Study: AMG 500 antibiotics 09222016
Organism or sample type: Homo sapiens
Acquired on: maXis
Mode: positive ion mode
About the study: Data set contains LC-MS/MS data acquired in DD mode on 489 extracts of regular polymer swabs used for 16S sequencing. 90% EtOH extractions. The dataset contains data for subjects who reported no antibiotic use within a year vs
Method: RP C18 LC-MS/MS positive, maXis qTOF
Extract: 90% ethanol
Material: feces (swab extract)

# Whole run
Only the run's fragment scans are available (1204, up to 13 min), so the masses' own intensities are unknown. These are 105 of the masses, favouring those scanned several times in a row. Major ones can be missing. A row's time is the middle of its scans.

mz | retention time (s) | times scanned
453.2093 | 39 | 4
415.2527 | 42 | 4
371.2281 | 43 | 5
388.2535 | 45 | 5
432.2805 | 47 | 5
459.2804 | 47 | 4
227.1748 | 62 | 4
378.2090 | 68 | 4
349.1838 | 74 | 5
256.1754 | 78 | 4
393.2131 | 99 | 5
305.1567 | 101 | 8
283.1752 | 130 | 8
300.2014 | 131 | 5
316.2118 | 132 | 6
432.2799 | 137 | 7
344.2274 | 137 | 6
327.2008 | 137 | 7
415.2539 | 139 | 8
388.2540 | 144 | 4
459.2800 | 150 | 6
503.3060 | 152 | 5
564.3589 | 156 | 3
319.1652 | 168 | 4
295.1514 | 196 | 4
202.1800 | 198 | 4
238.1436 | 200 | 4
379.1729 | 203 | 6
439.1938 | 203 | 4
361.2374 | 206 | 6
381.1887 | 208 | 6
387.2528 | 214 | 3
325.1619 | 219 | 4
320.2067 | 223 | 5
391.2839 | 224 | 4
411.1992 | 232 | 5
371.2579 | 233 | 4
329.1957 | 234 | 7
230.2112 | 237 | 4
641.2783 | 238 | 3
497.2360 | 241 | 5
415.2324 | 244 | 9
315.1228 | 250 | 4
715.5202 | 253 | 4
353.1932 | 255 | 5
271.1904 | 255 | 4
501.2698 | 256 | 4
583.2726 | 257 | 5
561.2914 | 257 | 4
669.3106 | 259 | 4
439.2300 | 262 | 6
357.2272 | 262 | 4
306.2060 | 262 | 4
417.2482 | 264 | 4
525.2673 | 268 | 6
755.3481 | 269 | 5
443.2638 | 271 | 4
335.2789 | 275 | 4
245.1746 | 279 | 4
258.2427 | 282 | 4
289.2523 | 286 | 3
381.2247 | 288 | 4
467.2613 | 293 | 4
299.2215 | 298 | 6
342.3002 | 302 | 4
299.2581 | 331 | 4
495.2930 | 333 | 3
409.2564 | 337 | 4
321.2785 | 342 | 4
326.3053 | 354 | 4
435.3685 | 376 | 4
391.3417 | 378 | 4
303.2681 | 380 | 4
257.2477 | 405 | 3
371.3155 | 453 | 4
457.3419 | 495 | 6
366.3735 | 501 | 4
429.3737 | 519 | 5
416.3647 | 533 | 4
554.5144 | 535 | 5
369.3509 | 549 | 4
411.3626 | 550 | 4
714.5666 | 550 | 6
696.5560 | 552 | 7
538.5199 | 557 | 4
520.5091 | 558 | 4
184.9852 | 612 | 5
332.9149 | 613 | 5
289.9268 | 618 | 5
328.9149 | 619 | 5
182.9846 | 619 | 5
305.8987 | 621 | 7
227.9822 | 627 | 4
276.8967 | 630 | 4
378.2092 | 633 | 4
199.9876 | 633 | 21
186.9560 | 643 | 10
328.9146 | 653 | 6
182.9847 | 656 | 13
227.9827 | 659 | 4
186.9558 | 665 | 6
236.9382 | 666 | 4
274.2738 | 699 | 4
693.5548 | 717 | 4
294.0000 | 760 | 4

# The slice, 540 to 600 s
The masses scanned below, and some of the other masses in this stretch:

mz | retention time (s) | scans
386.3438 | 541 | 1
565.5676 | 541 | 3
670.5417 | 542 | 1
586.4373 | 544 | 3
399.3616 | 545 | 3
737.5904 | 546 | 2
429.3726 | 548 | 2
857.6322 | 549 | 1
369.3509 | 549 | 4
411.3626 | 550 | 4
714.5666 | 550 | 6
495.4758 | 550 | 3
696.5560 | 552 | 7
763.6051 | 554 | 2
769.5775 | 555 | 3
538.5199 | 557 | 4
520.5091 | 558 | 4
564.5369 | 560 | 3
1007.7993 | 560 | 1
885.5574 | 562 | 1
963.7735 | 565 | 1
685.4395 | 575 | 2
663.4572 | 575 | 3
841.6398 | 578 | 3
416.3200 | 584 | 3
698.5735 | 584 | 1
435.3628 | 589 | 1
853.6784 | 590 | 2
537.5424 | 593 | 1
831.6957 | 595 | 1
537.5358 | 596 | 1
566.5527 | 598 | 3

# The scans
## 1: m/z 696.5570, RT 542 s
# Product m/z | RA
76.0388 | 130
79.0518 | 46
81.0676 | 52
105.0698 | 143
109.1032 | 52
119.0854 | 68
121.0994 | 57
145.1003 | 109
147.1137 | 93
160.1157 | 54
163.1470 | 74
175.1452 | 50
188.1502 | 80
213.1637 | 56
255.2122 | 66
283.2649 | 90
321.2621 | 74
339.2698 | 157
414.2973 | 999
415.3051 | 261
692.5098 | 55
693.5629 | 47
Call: Best ion formula, uncertain: C44H74NO5+. (p = 0.56).
Peaks: 415.3051: C26H41NO3+•; 414.2973: C26H40NO3+; 321.2621: C17H37O5+; 163.1470: C12H19+; 145.1003: C11H13+; 119.0854: C9H11+; 105.0698: C8H9+

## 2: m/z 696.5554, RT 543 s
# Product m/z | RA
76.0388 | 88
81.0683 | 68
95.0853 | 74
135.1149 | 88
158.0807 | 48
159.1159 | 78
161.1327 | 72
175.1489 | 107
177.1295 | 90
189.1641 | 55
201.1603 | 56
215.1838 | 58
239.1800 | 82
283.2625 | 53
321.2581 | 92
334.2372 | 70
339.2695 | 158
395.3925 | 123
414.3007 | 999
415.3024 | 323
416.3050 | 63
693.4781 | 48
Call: Best ion formula, uncertain: C44H74NO5+. This scan alone may not settle the call.

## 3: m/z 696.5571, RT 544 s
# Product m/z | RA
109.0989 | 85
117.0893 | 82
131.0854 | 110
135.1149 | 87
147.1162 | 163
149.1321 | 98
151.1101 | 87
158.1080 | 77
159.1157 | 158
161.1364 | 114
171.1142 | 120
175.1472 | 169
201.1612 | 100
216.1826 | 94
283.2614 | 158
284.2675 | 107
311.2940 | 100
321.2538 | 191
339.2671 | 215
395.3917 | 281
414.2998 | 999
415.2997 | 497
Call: Best ion formula, uncertain: C44H74NO5+.

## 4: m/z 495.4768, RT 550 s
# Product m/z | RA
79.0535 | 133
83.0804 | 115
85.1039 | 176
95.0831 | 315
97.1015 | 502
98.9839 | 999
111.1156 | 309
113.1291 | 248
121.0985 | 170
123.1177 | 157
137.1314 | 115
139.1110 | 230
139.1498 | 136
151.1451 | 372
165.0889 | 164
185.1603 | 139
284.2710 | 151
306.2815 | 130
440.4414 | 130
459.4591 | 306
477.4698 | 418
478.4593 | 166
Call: Best ion formula, uncertain: C32H63O3+. Some main peaks are unassigned, so the spectrum may be mixed.

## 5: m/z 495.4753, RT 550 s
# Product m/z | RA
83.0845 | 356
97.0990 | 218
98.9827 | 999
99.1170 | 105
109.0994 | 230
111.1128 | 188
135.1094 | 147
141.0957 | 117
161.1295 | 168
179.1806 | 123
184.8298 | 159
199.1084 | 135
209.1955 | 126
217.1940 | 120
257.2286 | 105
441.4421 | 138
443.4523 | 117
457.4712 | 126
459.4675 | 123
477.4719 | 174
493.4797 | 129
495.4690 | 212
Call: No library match. Formula: undetermined. Neutral losses: 3 H2O to 441.4421. Low-mass fragments fit 83.0845 C6H11+.

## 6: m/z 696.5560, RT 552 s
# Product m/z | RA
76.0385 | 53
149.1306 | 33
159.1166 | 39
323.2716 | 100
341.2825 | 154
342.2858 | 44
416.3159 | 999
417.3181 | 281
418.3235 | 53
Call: The ion is C44H74NO5+. This scan alone may not settle the call.

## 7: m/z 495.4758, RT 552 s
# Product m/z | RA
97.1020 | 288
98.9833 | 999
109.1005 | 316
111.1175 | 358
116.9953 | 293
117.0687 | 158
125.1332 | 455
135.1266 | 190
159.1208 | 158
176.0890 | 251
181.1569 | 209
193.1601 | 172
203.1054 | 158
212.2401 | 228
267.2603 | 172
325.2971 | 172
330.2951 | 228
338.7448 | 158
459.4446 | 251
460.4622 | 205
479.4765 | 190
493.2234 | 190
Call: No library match. Formula: undetermined. Low-mass fragments fit 117.0687 C9H9+, 109.1005 C8H13+.

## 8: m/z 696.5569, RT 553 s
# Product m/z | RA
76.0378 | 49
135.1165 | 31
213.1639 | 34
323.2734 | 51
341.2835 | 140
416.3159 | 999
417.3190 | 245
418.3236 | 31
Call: Best ion formula, uncertain: C44H74NO5+. This scan alone may not settle the call.

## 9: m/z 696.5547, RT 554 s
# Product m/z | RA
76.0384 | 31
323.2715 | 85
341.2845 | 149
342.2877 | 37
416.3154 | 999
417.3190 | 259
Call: The ion is C44H74NO5+.

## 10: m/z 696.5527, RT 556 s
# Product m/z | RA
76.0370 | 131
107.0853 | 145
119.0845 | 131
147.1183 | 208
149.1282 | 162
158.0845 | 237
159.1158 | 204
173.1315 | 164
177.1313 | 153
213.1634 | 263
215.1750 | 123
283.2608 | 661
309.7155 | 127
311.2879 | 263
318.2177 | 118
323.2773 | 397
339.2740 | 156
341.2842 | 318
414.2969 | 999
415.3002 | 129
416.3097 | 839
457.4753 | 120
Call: The ion is C44H74NO5+. This scan alone may not settle the call.

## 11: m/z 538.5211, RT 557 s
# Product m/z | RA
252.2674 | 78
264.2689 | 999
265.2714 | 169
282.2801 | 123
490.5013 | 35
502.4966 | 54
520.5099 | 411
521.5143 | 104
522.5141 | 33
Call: Best ion formula, uncertain: C34H68NO3+. This scan alone may not settle the call.

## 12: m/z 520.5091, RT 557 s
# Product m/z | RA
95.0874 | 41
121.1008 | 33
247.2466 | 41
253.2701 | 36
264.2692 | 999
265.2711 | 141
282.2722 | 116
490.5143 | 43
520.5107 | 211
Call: The ion is C34H66NO2+. This scan alone may not settle the call.

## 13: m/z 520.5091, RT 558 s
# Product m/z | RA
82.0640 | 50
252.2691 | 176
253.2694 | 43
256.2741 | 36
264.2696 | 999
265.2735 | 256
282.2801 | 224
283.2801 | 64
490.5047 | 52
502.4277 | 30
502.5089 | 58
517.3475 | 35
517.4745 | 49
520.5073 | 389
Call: Best ion formula, uncertain: C34H66NO2+. This scan alone may not settle the call.

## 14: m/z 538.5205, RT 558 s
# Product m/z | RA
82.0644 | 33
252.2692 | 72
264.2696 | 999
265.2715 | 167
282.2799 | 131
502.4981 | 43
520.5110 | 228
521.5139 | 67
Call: The ion is C34H68NO3+. This scan alone may not settle the call.

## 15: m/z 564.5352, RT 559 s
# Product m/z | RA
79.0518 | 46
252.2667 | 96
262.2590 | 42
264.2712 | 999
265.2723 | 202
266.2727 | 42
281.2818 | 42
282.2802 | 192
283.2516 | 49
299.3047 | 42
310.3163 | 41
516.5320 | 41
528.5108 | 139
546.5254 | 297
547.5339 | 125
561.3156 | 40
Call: The ion is C36H70NO3+. This scan alone may not settle the call.

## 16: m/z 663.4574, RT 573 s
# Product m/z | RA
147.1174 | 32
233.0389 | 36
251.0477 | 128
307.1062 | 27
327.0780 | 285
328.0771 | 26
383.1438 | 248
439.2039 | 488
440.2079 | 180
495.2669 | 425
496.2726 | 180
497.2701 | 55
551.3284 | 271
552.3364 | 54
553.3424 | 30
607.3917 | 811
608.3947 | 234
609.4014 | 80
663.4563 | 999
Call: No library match. Ranked ion formulas (unconfirmed): C37H63N2O8+, score 0.29. Neutral losses: C4H8 to 607.3917.

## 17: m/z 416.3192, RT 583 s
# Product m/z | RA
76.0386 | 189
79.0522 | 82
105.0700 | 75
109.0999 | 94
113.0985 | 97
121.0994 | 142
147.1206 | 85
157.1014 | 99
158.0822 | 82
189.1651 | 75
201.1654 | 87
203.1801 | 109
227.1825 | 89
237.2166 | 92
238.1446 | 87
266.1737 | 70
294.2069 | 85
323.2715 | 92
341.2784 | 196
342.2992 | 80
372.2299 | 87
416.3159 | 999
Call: Best ion formula, uncertain: C23H46NO3S+.

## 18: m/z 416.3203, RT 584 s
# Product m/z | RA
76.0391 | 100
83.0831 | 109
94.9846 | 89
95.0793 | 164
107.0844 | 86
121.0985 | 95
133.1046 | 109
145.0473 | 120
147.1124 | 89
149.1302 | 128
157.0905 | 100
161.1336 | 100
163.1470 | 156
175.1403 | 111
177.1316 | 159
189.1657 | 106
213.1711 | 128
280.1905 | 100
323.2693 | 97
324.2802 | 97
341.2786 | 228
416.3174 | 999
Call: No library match. Formula: undetermined. Low-mass fragments fit 163.1470 C12H19+, 147.1124 C6H15N2O2+, 107.0844 C8H11+, 76.0391 C2H6NO2+.

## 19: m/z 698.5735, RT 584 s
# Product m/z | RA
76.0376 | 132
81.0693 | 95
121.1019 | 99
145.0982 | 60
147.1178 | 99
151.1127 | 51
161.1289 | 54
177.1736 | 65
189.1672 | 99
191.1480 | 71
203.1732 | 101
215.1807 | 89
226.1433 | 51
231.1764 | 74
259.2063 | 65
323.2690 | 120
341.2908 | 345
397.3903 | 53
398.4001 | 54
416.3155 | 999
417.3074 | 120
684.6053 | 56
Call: Best ion formula, uncertain: C44H76NO5+. This scan alone may not settle the call.

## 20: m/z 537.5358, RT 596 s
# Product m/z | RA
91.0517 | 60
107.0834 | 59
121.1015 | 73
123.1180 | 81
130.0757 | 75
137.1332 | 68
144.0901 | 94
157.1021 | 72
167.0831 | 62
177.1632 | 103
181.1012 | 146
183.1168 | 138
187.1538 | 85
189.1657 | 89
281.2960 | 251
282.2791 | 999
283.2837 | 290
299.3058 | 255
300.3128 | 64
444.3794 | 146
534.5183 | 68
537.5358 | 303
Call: The ion is C34H69N2O2+. This scan alone may not settle the call.

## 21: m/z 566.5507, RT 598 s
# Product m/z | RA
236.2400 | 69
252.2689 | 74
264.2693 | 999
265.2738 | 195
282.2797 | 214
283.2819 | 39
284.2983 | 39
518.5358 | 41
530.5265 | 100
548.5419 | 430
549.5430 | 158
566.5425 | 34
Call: Best ion formula, uncertain: C36H72NO3+. This scan alone may not settle the call.

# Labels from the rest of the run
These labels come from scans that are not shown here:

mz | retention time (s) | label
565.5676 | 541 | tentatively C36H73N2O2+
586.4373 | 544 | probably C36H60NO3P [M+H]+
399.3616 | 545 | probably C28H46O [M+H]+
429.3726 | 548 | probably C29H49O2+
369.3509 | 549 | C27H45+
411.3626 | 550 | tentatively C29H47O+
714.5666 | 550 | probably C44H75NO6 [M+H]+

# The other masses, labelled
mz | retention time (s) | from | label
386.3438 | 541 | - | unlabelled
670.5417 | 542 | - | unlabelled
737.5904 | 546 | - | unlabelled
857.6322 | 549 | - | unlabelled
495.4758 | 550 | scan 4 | tentatively C32H63O3+ (the spectrum may be mixed)
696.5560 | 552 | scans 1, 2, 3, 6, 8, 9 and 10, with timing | probably [M+H-H2O]+ of the molecule that gives 714.5666 (C44H75NO6)
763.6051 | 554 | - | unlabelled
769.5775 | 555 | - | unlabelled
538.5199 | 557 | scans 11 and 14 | tentatively C34H68NO3+
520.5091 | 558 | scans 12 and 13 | probably C34H66NO2+
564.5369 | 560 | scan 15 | probably C36H70NO3+
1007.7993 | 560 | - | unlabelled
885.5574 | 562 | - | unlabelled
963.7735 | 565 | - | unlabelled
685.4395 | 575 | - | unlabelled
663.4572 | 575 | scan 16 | unlabelled
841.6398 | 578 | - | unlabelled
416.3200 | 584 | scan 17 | tentatively C23H46NO3S+
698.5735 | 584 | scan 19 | tentatively C44H76NO5+
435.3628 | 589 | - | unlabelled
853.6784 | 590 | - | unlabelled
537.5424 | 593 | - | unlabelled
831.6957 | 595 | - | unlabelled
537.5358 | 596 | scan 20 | probably C34H69N2O2+
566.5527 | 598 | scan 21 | tentatively C36H72NO3+

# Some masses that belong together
- At 550 s, 2 masses probably come from one molecule, C44H75NO6: 714.5666 [M+H]+ and 696.5560 [M+H-H2O]+.